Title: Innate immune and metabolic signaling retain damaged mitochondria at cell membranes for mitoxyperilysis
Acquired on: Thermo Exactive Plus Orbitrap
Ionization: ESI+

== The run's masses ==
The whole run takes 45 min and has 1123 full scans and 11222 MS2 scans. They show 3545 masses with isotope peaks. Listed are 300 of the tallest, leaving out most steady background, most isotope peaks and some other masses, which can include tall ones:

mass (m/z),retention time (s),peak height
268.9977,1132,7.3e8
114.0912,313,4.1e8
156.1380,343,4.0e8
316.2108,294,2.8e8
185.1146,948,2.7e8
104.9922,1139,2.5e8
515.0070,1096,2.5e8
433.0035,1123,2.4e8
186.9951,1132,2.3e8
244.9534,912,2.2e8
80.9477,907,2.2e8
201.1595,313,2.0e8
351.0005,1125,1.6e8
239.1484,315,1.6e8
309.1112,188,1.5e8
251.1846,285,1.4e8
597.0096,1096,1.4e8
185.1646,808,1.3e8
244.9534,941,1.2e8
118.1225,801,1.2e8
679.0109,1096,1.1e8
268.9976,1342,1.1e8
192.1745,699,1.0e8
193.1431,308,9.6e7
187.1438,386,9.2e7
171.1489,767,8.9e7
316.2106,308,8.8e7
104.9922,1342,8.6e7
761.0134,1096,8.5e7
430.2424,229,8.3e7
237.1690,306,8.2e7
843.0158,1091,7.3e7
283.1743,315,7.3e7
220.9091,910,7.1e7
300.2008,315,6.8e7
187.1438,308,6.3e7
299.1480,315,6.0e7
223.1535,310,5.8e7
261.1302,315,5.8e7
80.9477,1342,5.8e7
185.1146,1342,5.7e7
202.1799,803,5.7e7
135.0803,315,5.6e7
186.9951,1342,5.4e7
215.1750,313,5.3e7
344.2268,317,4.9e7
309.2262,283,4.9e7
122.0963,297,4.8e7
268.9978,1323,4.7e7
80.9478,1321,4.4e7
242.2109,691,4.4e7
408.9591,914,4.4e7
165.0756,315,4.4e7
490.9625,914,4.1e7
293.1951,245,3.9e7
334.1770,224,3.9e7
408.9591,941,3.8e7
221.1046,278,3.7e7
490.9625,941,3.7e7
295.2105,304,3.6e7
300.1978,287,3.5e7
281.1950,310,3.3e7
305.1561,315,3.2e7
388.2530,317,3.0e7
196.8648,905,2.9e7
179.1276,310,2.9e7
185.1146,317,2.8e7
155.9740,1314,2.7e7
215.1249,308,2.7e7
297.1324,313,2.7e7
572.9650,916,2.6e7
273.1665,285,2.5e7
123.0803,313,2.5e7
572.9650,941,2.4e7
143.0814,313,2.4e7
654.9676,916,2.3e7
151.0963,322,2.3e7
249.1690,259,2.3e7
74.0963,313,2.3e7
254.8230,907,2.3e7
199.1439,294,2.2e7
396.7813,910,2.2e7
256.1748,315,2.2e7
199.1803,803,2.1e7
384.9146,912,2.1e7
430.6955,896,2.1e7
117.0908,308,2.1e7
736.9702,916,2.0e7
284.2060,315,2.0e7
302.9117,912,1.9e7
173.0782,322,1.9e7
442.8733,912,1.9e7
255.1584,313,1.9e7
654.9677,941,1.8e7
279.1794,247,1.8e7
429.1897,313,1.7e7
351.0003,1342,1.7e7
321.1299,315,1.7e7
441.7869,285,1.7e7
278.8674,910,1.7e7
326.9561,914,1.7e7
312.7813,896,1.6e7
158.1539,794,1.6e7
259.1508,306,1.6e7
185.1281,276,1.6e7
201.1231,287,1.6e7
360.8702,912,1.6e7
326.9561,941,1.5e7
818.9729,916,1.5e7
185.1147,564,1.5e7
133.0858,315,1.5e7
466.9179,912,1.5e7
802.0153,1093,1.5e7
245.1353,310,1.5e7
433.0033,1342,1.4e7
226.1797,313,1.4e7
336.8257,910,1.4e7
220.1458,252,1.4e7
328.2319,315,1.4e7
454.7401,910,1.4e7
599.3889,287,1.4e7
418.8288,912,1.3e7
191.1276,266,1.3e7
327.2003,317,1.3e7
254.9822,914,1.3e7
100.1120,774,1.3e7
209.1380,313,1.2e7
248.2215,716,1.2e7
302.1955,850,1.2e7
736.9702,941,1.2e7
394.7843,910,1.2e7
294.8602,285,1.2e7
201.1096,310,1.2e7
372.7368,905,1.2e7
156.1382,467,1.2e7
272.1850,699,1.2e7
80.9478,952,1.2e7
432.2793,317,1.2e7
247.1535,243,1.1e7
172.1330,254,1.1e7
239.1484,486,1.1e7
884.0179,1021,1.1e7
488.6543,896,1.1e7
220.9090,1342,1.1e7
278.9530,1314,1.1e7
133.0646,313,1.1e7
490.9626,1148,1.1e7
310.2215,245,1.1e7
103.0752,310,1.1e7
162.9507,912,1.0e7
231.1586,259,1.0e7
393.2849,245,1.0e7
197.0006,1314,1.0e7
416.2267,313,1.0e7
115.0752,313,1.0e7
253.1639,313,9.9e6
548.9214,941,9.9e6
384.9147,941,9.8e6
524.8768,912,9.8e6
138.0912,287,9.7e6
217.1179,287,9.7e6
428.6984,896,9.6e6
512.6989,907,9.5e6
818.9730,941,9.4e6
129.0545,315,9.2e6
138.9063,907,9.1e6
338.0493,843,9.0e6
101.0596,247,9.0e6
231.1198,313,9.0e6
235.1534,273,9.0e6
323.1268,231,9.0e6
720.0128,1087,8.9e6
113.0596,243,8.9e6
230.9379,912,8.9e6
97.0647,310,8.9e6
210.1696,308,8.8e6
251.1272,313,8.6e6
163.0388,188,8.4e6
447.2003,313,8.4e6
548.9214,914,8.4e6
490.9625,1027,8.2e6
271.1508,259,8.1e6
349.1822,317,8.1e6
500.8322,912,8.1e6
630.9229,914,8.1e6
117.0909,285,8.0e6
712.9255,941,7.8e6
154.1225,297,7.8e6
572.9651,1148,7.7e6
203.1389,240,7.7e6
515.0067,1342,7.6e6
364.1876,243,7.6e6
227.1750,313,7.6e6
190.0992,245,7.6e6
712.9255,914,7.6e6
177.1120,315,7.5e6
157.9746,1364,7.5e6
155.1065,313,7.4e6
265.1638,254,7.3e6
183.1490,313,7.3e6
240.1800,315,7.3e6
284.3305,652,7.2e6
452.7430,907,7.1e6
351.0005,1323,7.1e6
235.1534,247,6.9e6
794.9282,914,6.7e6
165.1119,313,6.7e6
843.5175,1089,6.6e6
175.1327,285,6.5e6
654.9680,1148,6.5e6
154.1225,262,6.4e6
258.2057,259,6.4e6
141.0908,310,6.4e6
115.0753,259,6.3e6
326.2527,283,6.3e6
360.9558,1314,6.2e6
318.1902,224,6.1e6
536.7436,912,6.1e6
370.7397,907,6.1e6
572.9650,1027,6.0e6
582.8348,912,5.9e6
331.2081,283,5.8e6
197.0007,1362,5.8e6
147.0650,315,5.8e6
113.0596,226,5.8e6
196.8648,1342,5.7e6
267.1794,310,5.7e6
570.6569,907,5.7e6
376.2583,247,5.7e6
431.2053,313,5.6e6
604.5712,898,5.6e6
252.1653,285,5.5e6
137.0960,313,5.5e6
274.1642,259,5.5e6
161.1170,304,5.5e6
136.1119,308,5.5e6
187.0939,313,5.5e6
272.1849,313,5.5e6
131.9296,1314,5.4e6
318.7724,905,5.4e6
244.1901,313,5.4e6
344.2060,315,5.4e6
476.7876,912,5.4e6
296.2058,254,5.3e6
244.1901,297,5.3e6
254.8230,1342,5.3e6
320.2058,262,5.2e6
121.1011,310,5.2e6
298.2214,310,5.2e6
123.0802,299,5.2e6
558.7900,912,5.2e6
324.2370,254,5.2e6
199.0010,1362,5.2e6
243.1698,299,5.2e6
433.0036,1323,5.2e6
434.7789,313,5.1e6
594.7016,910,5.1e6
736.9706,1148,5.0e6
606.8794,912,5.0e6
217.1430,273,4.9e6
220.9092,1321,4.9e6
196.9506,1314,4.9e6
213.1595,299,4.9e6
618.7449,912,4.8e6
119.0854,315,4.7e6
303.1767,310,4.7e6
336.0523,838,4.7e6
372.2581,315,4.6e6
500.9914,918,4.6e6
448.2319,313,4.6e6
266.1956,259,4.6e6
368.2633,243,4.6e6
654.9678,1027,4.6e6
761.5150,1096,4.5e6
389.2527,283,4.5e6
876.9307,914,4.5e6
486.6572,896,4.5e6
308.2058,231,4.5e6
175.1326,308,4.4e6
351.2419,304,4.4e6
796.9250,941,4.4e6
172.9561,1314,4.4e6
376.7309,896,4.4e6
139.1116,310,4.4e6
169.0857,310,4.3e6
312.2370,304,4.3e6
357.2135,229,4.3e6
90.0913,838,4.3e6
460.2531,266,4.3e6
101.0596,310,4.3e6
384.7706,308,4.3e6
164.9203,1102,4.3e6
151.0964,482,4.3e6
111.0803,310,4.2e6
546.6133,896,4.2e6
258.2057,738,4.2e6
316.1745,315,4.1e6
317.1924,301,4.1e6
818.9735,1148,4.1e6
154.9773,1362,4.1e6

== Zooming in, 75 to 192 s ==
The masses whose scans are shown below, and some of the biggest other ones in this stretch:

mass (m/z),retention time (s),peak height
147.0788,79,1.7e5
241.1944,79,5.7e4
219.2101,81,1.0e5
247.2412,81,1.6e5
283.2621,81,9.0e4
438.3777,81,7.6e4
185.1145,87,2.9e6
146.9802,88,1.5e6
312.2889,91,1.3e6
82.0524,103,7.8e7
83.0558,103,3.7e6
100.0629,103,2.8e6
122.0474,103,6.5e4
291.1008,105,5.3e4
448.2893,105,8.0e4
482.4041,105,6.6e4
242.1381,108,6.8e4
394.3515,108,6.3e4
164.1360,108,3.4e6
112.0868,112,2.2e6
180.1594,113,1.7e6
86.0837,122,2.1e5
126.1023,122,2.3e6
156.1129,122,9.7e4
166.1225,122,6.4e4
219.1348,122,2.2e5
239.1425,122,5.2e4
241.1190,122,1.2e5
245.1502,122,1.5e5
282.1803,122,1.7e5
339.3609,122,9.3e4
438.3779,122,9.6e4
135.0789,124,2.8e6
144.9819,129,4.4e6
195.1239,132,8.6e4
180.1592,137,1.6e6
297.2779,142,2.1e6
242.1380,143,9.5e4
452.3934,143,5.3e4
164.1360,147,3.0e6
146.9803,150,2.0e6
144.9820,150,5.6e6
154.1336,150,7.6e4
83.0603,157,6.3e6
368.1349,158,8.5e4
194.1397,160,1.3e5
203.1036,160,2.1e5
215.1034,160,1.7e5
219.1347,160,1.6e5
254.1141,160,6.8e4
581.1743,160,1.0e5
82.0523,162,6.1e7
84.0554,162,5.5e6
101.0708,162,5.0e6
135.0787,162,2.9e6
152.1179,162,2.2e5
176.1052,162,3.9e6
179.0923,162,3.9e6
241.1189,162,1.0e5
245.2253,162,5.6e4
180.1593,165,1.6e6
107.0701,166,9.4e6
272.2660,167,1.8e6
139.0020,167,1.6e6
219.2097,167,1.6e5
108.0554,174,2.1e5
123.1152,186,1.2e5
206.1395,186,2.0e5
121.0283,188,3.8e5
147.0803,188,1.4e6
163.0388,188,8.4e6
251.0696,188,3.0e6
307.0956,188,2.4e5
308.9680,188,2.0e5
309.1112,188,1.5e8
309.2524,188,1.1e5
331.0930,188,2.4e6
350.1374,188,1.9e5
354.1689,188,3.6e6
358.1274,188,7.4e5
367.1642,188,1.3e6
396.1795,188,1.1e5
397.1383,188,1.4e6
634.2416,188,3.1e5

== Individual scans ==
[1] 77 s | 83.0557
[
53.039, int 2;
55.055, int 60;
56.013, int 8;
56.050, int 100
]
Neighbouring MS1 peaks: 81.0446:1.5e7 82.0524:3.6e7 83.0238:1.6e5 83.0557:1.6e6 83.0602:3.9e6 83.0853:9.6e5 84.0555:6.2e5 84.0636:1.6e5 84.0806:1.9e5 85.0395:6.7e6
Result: No confident match or formula. The spectrum may be mixed.

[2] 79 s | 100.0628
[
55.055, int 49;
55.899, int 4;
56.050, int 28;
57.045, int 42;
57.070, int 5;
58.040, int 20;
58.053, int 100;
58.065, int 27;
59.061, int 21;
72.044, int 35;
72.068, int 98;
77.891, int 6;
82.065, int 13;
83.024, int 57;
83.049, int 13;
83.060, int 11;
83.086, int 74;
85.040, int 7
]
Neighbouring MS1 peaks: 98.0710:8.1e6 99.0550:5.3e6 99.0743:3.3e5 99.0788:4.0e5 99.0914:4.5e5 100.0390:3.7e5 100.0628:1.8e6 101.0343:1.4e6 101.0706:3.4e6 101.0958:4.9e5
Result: Losses from the precursor: CO to 72.068, C2H2O to 58.053. Fragments with one fitting formula: 72.044 C3H6NO+, 58.065 C3H8N+, 57.045 C2H5N2+, 56.050 C3H6N+, 55.055 C4H7+.

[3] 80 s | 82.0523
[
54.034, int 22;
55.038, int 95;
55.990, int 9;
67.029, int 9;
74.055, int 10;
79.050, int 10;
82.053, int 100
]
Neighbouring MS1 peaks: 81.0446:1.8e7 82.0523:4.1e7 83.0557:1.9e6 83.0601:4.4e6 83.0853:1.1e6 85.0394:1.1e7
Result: Fragments with one fitting formula: 67.029 C3H3N2+, 54.034 C3H4N+.

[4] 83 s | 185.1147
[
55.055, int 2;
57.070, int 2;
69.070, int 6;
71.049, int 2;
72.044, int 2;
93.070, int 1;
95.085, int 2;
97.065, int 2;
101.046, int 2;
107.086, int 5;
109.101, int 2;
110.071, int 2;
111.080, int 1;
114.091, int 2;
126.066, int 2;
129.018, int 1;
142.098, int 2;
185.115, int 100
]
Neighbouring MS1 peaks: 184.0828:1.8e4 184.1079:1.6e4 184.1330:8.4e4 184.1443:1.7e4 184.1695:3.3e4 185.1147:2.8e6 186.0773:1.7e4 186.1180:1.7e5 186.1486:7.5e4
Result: Fragments with one fitting formula: 142.098 C6H12N3O+, 126.066 C5H8N3O+, 114.091 C6H12NO+, 110.071 C5H8N3+, 57.070 C4H9+.

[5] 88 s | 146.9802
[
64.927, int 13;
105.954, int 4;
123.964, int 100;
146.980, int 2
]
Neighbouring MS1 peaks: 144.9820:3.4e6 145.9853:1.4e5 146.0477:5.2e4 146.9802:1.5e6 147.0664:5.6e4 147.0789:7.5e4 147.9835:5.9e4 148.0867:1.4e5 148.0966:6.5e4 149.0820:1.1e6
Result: Likely magnesium adduct ion: MgC2H4N2O2Cl+.

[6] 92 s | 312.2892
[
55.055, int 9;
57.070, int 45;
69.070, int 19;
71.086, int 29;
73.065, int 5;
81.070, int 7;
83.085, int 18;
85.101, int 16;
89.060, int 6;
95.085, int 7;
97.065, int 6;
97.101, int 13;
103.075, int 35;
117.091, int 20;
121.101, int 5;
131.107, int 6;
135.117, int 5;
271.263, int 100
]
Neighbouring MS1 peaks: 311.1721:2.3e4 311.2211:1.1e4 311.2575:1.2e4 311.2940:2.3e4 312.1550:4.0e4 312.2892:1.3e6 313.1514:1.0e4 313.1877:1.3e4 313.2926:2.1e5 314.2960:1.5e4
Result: Tentative composition C19H38NO2+.

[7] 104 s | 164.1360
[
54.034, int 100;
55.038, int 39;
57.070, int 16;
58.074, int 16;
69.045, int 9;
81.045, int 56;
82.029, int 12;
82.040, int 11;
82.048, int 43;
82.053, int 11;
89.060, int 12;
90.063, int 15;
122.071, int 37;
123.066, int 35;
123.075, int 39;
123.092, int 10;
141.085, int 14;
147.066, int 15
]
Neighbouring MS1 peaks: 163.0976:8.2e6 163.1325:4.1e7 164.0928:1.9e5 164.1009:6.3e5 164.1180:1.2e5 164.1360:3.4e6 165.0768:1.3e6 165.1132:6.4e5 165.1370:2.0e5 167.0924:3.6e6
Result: Unassigned.

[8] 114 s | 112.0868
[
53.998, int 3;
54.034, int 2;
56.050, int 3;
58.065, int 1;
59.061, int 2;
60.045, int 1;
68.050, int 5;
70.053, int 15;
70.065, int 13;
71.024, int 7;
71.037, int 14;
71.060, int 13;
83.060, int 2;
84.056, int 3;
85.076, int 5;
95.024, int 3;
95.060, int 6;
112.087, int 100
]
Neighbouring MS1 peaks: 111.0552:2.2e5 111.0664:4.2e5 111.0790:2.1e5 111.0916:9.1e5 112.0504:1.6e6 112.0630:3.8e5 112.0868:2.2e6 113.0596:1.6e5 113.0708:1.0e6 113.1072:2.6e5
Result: Composition C5H10N3+; not identified further.

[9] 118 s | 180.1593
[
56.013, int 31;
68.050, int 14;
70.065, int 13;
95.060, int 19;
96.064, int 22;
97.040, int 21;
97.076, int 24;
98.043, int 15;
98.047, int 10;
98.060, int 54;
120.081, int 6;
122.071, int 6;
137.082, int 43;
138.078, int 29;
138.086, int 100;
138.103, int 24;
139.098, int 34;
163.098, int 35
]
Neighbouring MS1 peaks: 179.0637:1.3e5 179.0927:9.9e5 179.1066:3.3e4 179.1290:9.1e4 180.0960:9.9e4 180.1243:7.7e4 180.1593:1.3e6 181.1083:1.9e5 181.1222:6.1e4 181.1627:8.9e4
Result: Not annotated.

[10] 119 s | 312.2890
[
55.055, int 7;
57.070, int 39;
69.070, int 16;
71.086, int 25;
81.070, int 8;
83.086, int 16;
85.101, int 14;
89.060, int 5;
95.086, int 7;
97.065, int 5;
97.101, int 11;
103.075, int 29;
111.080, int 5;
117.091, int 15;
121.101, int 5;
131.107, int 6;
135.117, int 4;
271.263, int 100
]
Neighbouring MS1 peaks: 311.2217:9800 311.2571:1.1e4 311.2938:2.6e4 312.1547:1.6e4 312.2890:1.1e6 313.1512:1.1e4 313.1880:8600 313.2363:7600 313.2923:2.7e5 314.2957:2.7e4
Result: Fragment formulas: 271.263 C17H35O2+, 103.075 C5H11O2+, 83.086 C6H11+, 71.086 C5H11+, 69.070 C5H9+, 57.070 C4H9+. Tentative composition C19H38NO2+.

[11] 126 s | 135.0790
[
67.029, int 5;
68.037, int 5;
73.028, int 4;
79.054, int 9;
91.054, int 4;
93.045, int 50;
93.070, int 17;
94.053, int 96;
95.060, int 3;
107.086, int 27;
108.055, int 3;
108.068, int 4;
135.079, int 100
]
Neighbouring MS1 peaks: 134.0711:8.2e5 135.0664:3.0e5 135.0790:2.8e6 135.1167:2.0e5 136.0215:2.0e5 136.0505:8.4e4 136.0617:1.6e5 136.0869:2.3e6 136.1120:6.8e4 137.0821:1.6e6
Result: Losses from the precursor: CO to 107.086, C2H2O to 93.070. Fragments with one fitting formula: 107.086 C8H11+, 93.070 C7H9+, 93.045 C5H5N2+, 79.054 C6H7+.

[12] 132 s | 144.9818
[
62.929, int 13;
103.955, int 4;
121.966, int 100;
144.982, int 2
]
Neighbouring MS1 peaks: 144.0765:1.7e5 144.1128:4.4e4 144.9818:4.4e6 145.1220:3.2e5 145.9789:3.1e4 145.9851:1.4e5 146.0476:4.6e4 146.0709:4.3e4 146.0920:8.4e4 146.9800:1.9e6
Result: Reads as inorganic or metal-containing ion.

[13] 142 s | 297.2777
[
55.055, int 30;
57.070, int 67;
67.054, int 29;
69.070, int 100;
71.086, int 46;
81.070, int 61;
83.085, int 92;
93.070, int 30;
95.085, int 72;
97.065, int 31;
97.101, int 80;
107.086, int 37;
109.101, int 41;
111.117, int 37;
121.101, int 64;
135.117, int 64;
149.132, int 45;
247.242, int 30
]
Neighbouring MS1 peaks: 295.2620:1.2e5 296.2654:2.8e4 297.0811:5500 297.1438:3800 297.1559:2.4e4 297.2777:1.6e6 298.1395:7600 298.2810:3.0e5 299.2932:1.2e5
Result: Fragment formulas: 97.101 C7H13+, 95.085 C7H11+, 83.085 C6H11+, 69.070 C5H9+. A weak lead: FA 18:1 methyl ester, C19H36O2, [M+H]+.

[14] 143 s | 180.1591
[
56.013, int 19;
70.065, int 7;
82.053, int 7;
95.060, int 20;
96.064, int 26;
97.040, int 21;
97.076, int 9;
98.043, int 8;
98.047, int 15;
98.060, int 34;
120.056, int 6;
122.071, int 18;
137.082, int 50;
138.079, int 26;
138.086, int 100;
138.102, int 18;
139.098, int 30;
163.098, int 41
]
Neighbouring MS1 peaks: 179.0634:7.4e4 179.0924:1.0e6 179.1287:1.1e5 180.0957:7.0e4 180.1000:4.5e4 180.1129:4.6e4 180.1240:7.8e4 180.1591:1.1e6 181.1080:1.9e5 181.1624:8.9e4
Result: Unknown.

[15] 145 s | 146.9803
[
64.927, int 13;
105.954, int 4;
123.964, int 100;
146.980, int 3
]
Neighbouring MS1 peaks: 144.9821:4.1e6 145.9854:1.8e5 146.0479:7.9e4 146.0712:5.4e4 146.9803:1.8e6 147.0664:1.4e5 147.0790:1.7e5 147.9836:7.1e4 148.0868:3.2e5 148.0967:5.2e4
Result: Likely magnesium adduct ion: MgC2H4N2O2Cl+.

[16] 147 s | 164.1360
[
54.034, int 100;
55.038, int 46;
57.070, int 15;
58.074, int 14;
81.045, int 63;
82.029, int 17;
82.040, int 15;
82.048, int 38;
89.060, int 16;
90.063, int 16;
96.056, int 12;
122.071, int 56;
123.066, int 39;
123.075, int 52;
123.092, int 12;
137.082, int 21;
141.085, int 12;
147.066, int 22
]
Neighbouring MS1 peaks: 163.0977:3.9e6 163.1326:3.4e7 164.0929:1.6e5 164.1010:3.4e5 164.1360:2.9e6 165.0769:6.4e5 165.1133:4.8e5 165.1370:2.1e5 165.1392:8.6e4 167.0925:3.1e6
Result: No annotation.

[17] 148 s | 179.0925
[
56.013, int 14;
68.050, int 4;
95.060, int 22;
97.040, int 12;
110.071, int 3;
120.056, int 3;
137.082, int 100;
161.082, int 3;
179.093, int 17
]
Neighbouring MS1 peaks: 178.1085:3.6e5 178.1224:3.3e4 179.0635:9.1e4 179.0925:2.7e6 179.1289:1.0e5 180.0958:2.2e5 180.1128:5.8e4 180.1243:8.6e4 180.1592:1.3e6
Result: Composition C8H11N4O+; not identified further.

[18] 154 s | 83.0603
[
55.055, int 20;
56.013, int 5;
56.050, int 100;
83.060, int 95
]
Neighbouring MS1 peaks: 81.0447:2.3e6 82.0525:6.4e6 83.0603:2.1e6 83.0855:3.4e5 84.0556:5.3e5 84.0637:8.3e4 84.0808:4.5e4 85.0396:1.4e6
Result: Losses from the precursor: HCN to 56.050. Ion C4H7N2+, likely [M+H]+ of C4H6N2; structure open. This scan alone may not settle the call.
Possible structures for C4H6N2 [M+H]+ (probability):
Fomepizole, Cc1cn[nH]c1 (0.29)
2-Methylimidazole, Cc1ncc[nH]1 (0.05)
4-methylimidazole, Cc1cnc[nH]1 (0.05)
not listed (0.61)

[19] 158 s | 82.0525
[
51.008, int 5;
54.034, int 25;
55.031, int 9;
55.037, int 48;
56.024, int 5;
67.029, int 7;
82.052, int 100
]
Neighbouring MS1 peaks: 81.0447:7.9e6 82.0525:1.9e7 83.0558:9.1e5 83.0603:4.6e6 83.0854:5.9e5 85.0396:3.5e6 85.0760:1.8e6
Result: Fragments with one fitting formula: 67.029 C3H3N2+, 54.034 C3H4N+.

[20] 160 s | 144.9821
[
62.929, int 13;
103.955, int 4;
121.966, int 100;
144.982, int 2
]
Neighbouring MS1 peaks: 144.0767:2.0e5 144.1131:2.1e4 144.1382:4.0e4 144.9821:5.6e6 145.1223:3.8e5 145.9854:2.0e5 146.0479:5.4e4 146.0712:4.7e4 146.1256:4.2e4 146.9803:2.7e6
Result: Reads as inorganic or metal-containing ion.

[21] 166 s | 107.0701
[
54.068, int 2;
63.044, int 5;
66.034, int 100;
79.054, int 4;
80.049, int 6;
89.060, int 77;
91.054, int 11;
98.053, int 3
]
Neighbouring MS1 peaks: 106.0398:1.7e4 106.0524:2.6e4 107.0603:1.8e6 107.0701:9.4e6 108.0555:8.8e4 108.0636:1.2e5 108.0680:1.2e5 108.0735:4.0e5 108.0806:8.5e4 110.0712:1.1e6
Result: Losses from the precursor: H2O to 89.060. Composition C4H11O3+; not identified further. Some main peaks are unassigned, so the spectrum may be mixed.

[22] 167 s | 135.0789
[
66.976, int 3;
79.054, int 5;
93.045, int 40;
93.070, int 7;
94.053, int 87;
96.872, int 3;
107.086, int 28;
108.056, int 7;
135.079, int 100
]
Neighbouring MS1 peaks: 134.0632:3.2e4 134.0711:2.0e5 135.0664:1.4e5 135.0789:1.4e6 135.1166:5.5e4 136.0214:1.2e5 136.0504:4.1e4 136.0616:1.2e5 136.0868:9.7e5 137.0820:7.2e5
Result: Losses from the precursor: CO to 107.086. Fragments with one fitting formula: 108.056 C5H6N3+, 107.086 C8H11+, 93.070 C7H9+, 93.045 C5H5N2+, 79.054 C6H7+.

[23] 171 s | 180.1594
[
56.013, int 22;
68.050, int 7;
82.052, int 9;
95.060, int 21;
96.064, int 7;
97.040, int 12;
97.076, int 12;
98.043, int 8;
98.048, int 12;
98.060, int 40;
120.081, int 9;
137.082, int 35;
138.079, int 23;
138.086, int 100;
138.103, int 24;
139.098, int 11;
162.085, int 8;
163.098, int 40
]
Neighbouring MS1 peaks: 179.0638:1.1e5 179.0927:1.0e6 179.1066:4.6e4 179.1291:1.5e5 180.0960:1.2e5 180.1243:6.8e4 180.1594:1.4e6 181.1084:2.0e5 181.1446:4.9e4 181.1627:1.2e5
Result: No confident match or formula.

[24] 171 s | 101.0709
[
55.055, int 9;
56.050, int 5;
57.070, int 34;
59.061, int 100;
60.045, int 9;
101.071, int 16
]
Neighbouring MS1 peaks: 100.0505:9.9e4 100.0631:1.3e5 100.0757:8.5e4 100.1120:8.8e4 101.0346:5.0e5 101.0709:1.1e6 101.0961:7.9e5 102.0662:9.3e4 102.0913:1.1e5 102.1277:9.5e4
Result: Losses from the precursor: C2H2O to 59.061. Ion C4H9N2O+, likely [M+H]+ of C4H8N2O; structure open. The spectrum may be mixed.

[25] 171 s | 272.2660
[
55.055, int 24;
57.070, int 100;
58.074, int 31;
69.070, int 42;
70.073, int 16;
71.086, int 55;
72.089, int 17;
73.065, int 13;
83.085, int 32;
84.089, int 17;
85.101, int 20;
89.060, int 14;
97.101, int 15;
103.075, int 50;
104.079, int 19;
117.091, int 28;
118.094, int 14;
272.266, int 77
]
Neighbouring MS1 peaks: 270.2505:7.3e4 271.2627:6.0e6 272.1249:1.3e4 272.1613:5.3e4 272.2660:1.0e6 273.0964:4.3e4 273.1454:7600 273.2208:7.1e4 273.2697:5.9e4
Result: Ion C17H35O2+, likely [M+H]+ of C17H34O2; structure open. The selected precursor is its M+1 isotope peak.

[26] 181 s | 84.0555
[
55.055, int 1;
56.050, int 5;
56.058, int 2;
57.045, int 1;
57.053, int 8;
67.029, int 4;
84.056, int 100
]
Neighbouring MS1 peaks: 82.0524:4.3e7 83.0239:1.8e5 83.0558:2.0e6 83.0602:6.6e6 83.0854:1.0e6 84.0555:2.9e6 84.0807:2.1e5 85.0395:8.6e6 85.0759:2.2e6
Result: Losses from the precursor: NH3 to 67.029, HCN to 57.045. Ion C3H6N3+, likely [M+H]+ of C3H5N3; structure open.

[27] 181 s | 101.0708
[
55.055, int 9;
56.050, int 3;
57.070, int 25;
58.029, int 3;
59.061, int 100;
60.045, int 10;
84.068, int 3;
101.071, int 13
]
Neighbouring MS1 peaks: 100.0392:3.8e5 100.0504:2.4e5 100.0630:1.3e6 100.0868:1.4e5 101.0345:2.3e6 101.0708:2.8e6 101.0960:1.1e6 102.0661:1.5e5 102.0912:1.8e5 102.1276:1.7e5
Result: Losses from the precursor: C2H2O to 59.061. Ion C4H9N2O+, likely [M+H]+ of C4H8N2O; structure open. The spectrum may be mixed.

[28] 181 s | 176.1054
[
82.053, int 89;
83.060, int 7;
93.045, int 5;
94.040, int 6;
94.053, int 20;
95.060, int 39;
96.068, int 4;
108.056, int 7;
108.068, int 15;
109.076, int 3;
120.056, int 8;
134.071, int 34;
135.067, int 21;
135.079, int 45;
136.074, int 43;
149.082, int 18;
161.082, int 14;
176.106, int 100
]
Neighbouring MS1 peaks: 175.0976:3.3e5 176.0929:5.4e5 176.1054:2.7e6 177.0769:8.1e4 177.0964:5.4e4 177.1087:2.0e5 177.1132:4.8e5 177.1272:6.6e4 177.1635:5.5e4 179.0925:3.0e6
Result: Fragments with one fitting formula: 161.082 C8H9N4+, 149.082 C7H9N4+, 135.067 C6H7N4+, 134.071 C7H8N3+, 120.056 C6H6N3+.

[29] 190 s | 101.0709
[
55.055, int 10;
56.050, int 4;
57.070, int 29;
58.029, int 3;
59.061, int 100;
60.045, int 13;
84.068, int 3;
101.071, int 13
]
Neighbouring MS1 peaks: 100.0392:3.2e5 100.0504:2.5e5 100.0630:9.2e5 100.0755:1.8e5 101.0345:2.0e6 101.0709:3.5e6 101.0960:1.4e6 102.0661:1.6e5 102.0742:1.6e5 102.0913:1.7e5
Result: Losses from the precursor: C2H2O to 59.061. Ion C4H9N2O+, likely [M+H]+ of C4H8N2O; structure open. The spectrum may be mixed.

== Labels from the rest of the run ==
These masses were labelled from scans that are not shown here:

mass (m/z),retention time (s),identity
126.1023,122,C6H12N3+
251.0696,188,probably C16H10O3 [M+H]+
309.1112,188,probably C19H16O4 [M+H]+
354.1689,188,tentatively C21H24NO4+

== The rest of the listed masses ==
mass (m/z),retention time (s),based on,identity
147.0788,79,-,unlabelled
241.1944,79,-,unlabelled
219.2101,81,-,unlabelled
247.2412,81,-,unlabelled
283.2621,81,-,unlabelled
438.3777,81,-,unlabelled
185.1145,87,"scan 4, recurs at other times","unlabelled (perhaps background, or a peak's tail)"
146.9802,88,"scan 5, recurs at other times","probably a magnesium adduct ion (perhaps background, or a peak's tail)"
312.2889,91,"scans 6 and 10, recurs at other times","tentatively C19H38NO2+ (perhaps background, or a peak's tail)"
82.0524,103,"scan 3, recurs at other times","unlabelled (perhaps background, or a peak's tail)"
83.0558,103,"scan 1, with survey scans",probably an isotope peak of 82.0524
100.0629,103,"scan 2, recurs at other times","unlabelled (perhaps background, or a peak's tail)"
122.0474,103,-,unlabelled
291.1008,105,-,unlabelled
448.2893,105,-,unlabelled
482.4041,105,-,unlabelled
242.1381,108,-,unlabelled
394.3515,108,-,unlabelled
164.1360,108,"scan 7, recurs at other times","unlabelled (perhaps background, or a peak's tail)"
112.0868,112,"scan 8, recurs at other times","C5H10N3+ (perhaps background, or a peak's tail)"
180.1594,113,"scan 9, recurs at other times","unlabelled (perhaps background, or a peak's tail)"
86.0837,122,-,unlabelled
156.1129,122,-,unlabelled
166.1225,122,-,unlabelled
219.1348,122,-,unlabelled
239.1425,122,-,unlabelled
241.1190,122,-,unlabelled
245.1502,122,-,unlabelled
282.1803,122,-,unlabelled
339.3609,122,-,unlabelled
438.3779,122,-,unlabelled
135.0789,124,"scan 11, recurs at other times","unlabelled (perhaps background, or a peak's tail)"
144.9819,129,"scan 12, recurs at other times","probably an inorganic or metal-containing ion (perhaps background, or a peak's tail)"
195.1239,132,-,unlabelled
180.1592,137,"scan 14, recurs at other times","unlabelled (perhaps background, or a peak's tail)"
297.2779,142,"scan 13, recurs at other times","tentatively FA 18:1 methyl ester, C19H36O2 [M+H]+ (perhaps background, or a peak's tail)"
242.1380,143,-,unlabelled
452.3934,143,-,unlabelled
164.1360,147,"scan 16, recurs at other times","unlabelled (perhaps background, or a peak's tail)"
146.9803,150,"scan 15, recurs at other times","probably a magnesium adduct ion (perhaps background, or a peak's tail)"
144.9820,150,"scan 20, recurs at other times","probably an inorganic or metal-containing ion (perhaps background, or a peak's tail)"
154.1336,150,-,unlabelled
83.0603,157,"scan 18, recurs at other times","probably C4H6N2 [M+H]+ (perhaps background, or a peak's tail)"
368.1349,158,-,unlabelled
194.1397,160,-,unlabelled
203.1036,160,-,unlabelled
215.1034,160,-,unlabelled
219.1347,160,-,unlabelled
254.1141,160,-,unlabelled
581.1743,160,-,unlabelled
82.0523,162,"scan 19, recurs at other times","unlabelled (perhaps background, or a peak's tail)"
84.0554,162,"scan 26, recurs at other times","probably C3H5N3 [M+H]+ (perhaps background, or a peak's tail)"
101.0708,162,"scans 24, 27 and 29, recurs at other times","probably C4H8N2O [M+H]+ (the spectrum may be mixed) (perhaps background, or a peak's tail)"
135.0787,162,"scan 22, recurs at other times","unlabelled (perhaps background, or a peak's tail)"
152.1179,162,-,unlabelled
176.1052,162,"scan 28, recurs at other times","unlabelled (perhaps background, or a peak's tail)"
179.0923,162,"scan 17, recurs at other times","C8H11N4O+ (perhaps background, or a peak's tail)"
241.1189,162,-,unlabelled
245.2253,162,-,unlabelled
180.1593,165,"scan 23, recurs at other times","unlabelled (perhaps background, or a peak's tail)"
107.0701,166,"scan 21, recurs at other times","probably C4H11O3+ (the spectrum may be mixed) (perhaps background, or a peak's tail)"
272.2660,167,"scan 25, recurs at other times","perhaps an isotope peak of C17H35O2+ (perhaps background, or a peak's tail)"
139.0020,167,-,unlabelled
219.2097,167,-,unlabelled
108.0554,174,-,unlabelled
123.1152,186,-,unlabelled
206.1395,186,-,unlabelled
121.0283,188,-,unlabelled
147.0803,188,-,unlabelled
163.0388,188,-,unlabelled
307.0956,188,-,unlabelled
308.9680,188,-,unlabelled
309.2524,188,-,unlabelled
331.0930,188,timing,probably [M+Na]+ of the molecule that gives 309.1112 (C19H16O4)
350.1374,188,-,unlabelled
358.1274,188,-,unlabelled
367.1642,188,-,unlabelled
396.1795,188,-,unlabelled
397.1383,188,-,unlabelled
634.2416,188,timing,probably [2M+NH4]+ of the molecule that gives 309.1112 (C19H16O4)

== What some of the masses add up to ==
- At 188 s, 3 masses probably come from one molecule, C19H16O4: 309.1112 [M+H]+, 331.0930 [M+Na]+ and 634.2416 [2M+NH4]+.